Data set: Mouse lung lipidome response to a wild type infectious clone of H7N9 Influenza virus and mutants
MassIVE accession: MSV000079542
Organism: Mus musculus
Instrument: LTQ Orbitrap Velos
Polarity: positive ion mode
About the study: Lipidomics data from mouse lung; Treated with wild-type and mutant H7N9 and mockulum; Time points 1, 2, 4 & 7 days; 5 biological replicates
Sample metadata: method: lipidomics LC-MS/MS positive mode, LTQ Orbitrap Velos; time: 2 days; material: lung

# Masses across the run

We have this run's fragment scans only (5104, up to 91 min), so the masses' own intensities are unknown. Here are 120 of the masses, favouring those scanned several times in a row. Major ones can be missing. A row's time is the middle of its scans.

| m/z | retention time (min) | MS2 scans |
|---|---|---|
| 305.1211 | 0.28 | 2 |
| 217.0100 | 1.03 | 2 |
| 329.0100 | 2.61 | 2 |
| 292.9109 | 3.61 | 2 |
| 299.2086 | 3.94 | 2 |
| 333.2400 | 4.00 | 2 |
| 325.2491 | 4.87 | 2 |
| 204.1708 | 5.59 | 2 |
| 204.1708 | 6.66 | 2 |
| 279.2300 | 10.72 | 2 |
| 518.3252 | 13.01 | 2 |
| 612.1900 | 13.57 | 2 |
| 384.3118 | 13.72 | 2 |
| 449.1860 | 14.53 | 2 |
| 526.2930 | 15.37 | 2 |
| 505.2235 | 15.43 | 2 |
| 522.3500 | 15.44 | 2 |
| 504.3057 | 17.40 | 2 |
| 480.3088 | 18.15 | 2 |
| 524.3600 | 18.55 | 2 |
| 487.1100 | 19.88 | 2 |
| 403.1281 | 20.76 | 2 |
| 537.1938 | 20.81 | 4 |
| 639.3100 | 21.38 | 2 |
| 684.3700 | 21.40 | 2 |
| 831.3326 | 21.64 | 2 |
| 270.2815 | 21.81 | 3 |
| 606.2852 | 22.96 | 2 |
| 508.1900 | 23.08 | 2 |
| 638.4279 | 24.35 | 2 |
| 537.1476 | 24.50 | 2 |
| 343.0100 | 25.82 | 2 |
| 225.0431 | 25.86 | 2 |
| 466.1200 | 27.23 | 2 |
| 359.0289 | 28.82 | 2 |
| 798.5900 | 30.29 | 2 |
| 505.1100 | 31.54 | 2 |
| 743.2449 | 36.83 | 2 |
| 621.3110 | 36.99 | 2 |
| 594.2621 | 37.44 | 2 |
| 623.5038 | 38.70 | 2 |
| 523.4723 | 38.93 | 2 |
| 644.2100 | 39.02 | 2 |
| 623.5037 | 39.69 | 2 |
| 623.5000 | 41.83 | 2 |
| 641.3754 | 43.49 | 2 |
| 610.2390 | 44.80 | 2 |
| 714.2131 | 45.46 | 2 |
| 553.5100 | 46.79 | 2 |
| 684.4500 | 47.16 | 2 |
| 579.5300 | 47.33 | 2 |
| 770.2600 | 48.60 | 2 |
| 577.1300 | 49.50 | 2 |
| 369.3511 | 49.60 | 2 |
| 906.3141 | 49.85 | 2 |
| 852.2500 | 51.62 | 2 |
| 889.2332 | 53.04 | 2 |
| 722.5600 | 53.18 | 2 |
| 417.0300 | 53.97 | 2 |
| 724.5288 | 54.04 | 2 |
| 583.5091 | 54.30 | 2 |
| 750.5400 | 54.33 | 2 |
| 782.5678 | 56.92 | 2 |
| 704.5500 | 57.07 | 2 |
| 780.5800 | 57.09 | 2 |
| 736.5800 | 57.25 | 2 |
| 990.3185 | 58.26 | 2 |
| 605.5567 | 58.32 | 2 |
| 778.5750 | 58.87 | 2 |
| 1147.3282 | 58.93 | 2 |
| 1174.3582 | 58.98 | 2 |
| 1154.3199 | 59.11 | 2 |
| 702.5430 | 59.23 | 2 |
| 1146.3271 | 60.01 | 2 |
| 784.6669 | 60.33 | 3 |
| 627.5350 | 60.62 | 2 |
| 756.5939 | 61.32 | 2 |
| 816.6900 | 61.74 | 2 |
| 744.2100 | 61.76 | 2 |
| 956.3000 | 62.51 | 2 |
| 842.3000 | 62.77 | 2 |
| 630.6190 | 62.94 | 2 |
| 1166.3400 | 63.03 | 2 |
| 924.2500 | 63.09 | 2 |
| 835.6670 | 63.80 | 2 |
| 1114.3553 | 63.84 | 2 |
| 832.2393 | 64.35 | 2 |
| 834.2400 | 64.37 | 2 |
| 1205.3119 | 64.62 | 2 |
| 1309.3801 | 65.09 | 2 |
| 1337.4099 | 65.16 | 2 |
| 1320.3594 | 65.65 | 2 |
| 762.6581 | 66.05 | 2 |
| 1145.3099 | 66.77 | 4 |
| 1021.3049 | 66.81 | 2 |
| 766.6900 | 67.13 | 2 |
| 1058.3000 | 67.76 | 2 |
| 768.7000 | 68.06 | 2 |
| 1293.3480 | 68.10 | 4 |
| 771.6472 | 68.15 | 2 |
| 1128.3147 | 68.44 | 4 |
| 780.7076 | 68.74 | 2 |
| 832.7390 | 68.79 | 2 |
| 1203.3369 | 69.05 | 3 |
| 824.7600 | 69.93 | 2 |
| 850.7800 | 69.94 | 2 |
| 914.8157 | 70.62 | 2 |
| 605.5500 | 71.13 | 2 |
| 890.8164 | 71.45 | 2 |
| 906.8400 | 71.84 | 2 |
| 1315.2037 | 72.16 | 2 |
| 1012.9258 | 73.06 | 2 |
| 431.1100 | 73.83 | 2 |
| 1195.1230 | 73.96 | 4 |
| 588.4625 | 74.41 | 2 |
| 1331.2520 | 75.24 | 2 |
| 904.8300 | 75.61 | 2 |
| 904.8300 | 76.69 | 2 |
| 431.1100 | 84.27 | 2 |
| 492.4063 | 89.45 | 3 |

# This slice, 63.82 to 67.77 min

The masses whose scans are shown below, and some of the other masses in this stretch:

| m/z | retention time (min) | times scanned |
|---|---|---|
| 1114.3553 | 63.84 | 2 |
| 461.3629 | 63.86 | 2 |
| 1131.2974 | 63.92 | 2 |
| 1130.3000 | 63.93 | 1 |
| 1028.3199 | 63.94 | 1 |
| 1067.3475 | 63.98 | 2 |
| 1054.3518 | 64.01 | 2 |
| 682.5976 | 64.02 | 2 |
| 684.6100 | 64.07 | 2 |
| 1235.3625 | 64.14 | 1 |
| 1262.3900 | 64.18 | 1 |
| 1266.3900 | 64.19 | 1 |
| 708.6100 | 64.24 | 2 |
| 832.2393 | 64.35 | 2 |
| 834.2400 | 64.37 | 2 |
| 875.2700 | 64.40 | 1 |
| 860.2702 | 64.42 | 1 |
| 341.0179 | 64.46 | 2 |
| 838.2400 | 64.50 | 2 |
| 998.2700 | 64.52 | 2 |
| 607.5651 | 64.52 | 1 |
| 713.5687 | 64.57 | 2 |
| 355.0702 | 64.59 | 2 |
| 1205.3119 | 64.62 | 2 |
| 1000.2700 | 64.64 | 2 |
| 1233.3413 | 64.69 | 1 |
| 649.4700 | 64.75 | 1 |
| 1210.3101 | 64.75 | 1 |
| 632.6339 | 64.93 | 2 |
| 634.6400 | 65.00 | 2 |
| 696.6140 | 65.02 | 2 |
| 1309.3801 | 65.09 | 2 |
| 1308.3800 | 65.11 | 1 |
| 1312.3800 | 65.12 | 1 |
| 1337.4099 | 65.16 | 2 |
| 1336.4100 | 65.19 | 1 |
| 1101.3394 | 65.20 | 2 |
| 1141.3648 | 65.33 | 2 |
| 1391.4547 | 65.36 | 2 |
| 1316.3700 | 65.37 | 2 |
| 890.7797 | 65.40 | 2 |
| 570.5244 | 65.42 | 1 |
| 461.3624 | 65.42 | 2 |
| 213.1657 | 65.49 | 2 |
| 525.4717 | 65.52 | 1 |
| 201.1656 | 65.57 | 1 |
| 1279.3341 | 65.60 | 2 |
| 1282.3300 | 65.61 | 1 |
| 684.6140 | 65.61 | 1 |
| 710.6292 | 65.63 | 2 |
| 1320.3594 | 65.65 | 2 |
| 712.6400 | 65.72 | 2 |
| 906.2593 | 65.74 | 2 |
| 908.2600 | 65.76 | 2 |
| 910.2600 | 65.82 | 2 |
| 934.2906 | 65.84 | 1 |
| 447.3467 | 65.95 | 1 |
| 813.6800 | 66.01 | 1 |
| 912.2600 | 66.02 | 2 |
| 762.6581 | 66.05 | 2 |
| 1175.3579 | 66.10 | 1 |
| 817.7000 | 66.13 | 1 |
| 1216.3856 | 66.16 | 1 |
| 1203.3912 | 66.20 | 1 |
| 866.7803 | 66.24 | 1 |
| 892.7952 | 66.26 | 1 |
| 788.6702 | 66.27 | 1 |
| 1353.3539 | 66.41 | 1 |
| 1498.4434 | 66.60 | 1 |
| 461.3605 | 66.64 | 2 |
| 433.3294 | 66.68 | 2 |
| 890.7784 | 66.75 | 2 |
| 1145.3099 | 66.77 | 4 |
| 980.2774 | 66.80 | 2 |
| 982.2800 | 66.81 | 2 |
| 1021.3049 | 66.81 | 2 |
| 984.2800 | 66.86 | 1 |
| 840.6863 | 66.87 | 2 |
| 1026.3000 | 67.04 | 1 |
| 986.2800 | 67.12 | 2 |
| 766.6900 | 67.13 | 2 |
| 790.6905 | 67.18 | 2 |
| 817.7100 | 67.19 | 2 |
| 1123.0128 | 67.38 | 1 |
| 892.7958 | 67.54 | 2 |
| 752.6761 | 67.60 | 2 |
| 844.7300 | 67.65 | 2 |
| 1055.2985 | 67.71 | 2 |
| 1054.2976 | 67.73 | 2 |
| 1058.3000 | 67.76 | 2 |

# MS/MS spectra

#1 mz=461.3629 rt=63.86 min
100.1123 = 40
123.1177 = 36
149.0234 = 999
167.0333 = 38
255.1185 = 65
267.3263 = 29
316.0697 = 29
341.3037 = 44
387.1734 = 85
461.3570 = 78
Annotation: Ion C29H49O4+, likely [M+H]+ of C29H48O4; structure open. Confidence 0.91. Likely class: Benzene and substituted derivatives.
Structure candidates for C29H48O4 [M+H]+, most likely first: 1-O-decyl 2-O-undecyl benzene-1,2-dicarboxylate, CCCCCCCCCCCOC(=O)c1ccccc1C(=O)OCCCCCCCCCC: 16%; 2-henicosoxycarbonylbenzoic acid, CCCCCCCCCCCCCCCCCCCCCOC(=O)c1ccccc1C(=O)O: 10%; 2-O-heptan-2-yl 1-O-tetradecyl benzene-1,2-dicarboxylate, CCCCCCCCCCCCCCOC(=O)c1ccccc1C(=O)OC(C)CCCCC: 3%; other: 71%
Annotated peaks: 149.0234: C8H5O3+

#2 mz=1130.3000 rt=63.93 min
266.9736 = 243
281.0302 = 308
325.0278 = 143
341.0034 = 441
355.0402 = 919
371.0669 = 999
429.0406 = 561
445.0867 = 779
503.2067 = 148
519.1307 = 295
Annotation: Reads as siloxane background ion. A better scan would help confirm this. Confidence 0.93.

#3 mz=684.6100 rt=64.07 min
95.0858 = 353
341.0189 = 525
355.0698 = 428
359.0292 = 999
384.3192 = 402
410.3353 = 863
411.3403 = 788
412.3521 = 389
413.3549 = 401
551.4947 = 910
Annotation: By mass alone: 95.0858 C7H11+.

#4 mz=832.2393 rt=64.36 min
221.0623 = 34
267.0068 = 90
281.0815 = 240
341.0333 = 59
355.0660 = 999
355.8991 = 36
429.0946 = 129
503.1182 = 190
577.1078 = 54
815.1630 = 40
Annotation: Reads as siloxane background ion. A better scan would help confirm this. Confidence 0.93.

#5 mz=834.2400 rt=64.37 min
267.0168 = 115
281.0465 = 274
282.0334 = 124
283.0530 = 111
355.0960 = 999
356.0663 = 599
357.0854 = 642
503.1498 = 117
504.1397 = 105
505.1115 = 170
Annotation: Reads as siloxane background ion. A better scan would help confirm this. Confidence 0.93.

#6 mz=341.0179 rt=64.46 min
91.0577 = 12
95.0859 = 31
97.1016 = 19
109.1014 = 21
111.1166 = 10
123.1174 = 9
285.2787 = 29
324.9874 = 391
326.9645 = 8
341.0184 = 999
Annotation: Formula candidates: C10H15O9P2+ 0.26. By mass alone: 109.1014 C8H13+, 95.0859 C7H11+.

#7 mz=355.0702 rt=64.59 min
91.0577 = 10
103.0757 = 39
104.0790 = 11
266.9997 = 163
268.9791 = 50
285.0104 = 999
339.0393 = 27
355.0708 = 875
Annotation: Reads as siloxane background ion. Confidence 0.95.

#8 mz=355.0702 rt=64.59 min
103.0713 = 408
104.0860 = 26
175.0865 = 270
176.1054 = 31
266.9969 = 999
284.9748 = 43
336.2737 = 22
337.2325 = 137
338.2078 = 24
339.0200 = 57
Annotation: Reads as siloxane background ion. A better scan would help confirm this. Confidence 0.93.

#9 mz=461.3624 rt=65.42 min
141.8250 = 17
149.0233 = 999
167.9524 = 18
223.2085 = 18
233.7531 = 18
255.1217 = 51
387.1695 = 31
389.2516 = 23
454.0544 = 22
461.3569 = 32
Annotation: Ion C29H49O4+, likely [M+H]+ of C29H48O4; structure open. Confidence 0.86. Likely class: Benzene and substituted derivatives. A better scan would help confirm this.
Structure candidates for C29H48O4 [M+H]+, most likely first: 1-O-decyl 2-O-undecyl benzene-1,2-dicarboxylate, CCCCCCCCCCCOC(=O)c1ccccc1C(=O)OCCCCCCCCCC: 13%; 2-henicosoxycarbonylbenzoic acid, CCCCCCCCCCCCCCCCCCCCCOC(=O)c1ccccc1C(=O)O: 8%; other: 79%
Annotated peaks: 149.0233: C8H5O3+

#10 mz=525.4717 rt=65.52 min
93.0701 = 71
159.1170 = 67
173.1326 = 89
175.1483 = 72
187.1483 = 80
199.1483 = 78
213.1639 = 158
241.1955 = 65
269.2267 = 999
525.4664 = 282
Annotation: By mass alone: 173.1326 C13H17+, 159.1170 C12H15+, 93.0701 C7H9+.

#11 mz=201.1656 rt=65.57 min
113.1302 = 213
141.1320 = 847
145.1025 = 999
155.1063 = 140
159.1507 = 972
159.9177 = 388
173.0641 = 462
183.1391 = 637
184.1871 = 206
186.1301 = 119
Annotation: Precursor loses C4H8 to 145.1025.

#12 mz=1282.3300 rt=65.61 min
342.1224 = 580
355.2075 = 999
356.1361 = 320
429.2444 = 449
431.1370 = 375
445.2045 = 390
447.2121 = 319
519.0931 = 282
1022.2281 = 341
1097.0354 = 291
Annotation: Ion formula probably C63H58Cl2N9O17+. Confidence 0.78.

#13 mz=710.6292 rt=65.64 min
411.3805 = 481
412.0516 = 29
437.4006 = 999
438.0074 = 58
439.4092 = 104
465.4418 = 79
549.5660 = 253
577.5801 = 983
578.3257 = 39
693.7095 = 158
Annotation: Ion formula C43H84NO6+; adduct and structure open. Confidence 0.97. Likely class: Glycerolipids. A better scan would help confirm this.
Annotated peaks: 437.4006: C28H53O3+

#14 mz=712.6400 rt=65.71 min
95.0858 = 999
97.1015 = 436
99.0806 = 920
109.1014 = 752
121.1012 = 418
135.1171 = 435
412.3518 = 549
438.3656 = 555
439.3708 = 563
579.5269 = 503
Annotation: By mass alone: 135.1171 C10H15+, 121.1012 C9H13+, 109.1014 C8H13+, 99.0806 C6H11O+, 97.1015 C7H13+, 95.0858 C7H11+.

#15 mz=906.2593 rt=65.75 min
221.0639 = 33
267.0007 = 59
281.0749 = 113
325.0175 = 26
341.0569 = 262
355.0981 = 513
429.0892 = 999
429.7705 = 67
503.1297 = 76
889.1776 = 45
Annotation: Reads as siloxane background ion. Confidence 0.95.

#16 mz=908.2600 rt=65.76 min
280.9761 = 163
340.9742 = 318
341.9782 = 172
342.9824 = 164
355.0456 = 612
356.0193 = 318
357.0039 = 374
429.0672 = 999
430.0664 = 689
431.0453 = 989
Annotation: Reads as siloxane background ion. A better scan would help confirm this. Confidence 0.93.

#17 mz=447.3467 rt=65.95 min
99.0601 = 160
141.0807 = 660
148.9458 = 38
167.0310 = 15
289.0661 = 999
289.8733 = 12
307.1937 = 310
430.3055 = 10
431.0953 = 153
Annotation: Ion formula probably C28H47O4+. Much of the strong signal is not assigned to this ion.

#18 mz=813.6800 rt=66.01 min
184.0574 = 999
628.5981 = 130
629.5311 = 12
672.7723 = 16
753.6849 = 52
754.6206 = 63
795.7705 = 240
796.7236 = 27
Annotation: Ion formula probably C47H94N2O6P+. A better scan would help confirm this. Much of the strong signal is not assigned to this ion.

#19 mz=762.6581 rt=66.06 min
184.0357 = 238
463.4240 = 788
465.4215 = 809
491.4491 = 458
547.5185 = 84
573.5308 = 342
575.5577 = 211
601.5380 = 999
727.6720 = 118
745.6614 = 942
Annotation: Ion formula C47H88NO6+; adduct and structure open. A better scan would help confirm this.

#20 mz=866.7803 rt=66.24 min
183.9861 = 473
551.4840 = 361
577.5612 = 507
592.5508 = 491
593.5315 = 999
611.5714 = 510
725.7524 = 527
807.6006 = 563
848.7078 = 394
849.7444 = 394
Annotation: Ion formula probably C53H104NO7+. Another ion of the same compound would help confirm this.

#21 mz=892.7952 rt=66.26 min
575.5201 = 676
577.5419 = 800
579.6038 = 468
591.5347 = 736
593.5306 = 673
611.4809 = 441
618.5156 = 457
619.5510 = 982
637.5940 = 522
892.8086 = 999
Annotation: Ion formula probably C55H106NO7+. Another ion of the same compound would help confirm this.

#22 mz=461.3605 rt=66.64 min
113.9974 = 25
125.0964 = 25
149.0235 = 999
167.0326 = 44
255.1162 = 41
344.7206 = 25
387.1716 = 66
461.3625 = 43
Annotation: Ion C29H49O4+, likely [M+H]+ of C29H48O4; structure open. Confidence 0.91. Likely class: Benzene and substituted derivatives.
Structure candidates for C29H48O4 [M+H]+, most likely first: 1-O-decyl 2-O-undecyl benzene-1,2-dicarboxylate, CCCCCCCCCCCOC(=O)c1ccccc1C(=O)OCCCCCCCCCC: 16%; 2-henicosoxycarbonylbenzoic acid, CCCCCCCCCCCCCCCCCCCCCOC(=O)c1ccccc1C(=O)O: 10%; 2-O-heptan-2-yl 1-O-tetradecyl benzene-1,2-dicarboxylate, CCCCCCCCCCCCCCOC(=O)c1ccccc1C(=O)OC(C)CCCCC: 3%; other: 71%
Annotated peaks: 461.3625: C29H49O4+ precursor; 149.0235: C8H5O3+

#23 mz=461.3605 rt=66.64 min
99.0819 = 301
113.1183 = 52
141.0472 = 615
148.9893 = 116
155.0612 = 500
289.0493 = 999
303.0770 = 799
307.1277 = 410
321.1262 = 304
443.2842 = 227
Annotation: Ion formula C29H49O4+; adduct and structure open. A better scan would help confirm this. Much of the strong signal is not assigned to this ion.

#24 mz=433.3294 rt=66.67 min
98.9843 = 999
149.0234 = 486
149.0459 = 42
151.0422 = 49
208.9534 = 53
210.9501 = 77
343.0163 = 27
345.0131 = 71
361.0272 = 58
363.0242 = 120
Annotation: Ion formula probably C27H45O4+. Much of the strong signal is not assigned to this ion.

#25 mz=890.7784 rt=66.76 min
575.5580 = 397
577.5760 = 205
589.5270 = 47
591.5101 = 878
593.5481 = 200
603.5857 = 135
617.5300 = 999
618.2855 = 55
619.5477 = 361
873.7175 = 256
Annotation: Ion formula C55H104NO7+; adduct and structure open. A better scan would help confirm this.

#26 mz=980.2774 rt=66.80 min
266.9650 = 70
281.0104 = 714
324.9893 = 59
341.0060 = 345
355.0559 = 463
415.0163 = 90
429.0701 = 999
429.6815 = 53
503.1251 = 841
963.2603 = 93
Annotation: Reads as siloxane background ion. A better scan would help confirm this. Confidence 0.93.

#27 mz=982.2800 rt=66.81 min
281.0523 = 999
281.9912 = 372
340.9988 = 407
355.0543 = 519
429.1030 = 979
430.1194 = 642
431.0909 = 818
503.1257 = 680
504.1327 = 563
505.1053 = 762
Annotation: Reads as siloxane background ion. A better scan would help confirm this. Confidence 0.93.

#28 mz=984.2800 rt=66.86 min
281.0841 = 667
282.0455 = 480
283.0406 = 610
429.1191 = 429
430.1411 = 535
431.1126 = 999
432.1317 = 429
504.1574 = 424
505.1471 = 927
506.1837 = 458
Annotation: Reads as siloxane background ion. A better scan would help confirm this. Confidence 0.93.

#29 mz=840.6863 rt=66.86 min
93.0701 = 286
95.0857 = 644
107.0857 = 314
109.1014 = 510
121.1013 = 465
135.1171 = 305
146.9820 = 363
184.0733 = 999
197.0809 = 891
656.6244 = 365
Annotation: By mass alone: 135.1171 C10H15+, 121.1013 C9H13+, 109.1014 C8H13+, 107.0857 C8H11+, 95.0857 C7H11+, 93.0701 C7H9+.

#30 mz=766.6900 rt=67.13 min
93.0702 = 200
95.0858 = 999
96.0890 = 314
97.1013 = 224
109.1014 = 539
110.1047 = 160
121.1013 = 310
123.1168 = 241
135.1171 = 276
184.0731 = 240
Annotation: Ion formula probably C47H92NO6+.
Annotated peaks: 135.1171: C10H15+; 123.1168: C9H15+; 121.1013: C9H13+; 109.1014: C8H13+; 97.1013: C7H13+; 95.0858: C7H11+; 93.0702: C7H9+

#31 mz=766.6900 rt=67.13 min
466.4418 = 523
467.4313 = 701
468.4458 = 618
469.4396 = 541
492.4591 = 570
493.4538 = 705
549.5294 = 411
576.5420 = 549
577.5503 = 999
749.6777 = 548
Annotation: Ion formula C47H92NO6+; adduct and structure open. A better scan would help confirm this.

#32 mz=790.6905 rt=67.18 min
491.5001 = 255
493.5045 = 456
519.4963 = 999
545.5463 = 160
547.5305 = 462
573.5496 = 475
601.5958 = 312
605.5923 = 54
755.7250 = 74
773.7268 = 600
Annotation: Ion formula C49H92NO6+; adduct and structure open. A better scan would help confirm this.

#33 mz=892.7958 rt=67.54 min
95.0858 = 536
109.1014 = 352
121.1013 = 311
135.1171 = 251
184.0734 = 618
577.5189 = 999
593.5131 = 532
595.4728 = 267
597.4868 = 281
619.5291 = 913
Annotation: By mass alone: 135.1171 C10H15+, 121.1013 C9H13+, 109.1014 C8H13+, 95.0858 C7H11+.

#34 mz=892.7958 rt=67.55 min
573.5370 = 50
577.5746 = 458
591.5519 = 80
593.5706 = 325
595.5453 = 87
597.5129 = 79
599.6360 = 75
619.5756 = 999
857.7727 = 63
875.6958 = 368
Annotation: Ion formula C55H106NO7+; adduct and structure open. A better scan would help confirm this.

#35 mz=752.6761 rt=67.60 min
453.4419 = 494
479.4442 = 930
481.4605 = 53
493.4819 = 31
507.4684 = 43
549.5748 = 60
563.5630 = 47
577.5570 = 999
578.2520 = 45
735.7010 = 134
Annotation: Ion formula probably C46H90NO6+.

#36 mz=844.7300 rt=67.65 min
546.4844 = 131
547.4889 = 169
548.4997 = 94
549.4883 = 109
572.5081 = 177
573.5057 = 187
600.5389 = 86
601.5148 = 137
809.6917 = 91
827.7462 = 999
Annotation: Ion formula probably C53H96NO6+. What was isolated is the M+2 isotope of that ion.

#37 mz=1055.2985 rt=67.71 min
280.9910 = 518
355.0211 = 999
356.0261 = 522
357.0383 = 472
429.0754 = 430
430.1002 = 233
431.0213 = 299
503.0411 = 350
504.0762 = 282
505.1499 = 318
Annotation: Reads as siloxane background ion. A better scan would help confirm this. Confidence 0.93.

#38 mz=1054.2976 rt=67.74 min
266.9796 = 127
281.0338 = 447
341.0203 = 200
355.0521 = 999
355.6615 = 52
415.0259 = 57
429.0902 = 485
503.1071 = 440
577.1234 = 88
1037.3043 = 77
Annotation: Reads as siloxane background ion. A better scan would help confirm this. Confidence 0.93.

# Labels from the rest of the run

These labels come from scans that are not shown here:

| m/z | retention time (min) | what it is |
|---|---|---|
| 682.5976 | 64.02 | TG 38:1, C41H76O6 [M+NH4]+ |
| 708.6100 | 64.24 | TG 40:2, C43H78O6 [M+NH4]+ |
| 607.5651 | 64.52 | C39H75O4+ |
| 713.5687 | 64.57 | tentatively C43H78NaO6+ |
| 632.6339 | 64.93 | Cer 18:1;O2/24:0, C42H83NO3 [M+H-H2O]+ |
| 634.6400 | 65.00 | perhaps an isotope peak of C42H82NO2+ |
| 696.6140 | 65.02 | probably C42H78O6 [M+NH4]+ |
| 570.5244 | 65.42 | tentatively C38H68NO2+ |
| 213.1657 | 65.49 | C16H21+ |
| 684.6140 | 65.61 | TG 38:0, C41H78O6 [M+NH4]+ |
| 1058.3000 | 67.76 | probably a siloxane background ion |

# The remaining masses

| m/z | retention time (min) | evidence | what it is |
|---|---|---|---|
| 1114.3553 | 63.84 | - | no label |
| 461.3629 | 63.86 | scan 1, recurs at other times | probably C29H48O4 [M+H]+ (perhaps background, or a peak's tail) |
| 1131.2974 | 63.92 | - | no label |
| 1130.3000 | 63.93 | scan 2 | probably a siloxane background ion |
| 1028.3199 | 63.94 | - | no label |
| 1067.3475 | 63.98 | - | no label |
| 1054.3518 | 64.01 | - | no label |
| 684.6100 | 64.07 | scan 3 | no label |
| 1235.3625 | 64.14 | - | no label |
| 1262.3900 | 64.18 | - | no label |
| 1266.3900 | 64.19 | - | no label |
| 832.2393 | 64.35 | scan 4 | probably a siloxane background ion |
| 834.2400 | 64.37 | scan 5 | probably a siloxane background ion |
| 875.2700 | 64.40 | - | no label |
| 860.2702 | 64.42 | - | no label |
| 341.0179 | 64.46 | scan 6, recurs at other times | no label (perhaps background, or a peak's tail) |
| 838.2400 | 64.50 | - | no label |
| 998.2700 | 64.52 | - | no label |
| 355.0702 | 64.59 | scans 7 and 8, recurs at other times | probably a siloxane background ion (perhaps background, or a peak's tail) |
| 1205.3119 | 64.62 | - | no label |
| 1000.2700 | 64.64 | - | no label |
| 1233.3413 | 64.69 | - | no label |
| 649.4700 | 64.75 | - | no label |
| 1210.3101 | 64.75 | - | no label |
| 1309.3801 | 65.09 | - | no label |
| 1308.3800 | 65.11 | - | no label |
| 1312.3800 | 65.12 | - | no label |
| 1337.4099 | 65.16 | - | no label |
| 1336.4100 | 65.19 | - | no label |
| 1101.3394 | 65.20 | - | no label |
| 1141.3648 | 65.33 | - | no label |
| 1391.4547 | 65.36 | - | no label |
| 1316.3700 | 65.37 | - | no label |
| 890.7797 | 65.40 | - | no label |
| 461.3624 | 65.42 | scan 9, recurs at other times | probably C29H48O4 [M+H]+ (perhaps background, or a peak's tail) |
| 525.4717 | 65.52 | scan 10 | no label |
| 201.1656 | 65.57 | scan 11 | no label |
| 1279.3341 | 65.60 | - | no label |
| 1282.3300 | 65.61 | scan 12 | tentatively C63H58Cl2N9O17+ |
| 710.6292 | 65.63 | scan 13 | probably C43H84NO6+ |
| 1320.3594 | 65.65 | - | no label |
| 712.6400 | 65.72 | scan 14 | no label |
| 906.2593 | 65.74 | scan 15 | probably a siloxane background ion |
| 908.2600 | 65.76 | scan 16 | probably a siloxane background ion |
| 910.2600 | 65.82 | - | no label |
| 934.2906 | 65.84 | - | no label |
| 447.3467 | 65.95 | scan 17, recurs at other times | tentatively C28H47O4+ (the spectrum may be mixed) (perhaps background, or a peak's tail) |
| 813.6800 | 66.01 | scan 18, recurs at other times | tentatively C47H94N2O6P+ (the spectrum may be mixed) (perhaps background, or a peak's tail) |
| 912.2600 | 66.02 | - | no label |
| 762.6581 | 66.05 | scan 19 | probably C47H88NO6+ |
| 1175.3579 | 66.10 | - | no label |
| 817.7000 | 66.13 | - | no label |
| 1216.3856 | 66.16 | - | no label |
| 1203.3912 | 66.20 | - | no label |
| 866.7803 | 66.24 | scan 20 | tentatively C53H104NO7+ |
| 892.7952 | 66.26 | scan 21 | tentatively C55H106NO7+ |
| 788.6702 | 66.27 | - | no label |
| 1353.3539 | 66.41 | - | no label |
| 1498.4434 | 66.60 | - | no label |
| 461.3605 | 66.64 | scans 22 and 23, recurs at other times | probably C29H48O4 [M+H]+ (perhaps background, or a peak's tail) |
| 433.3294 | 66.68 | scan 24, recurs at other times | tentatively C27H45O4+ (the spectrum may be mixed) (perhaps background, or a peak's tail) |
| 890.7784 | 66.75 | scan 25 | probably C55H104NO7+ |
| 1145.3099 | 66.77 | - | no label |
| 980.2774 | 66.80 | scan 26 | probably a siloxane background ion |
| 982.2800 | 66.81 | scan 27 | probably a siloxane background ion |
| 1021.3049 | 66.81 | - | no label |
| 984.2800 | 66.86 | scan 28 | probably a siloxane background ion |
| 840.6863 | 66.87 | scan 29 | no label |
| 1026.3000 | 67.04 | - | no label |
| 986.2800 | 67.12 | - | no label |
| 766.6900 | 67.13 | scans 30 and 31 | tentatively C47H92NO6+ |
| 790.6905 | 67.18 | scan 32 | probably C49H92NO6+ |
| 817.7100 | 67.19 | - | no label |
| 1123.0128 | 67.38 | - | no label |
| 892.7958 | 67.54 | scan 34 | probably C55H106NO7+ |
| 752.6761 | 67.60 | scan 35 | tentatively C46H90NO6+ |
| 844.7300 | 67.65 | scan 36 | perhaps an isotope peak of C53H96NO6+ |
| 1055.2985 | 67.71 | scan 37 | probably a siloxane background ion |
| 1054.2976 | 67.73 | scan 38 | probably a siloxane background ion |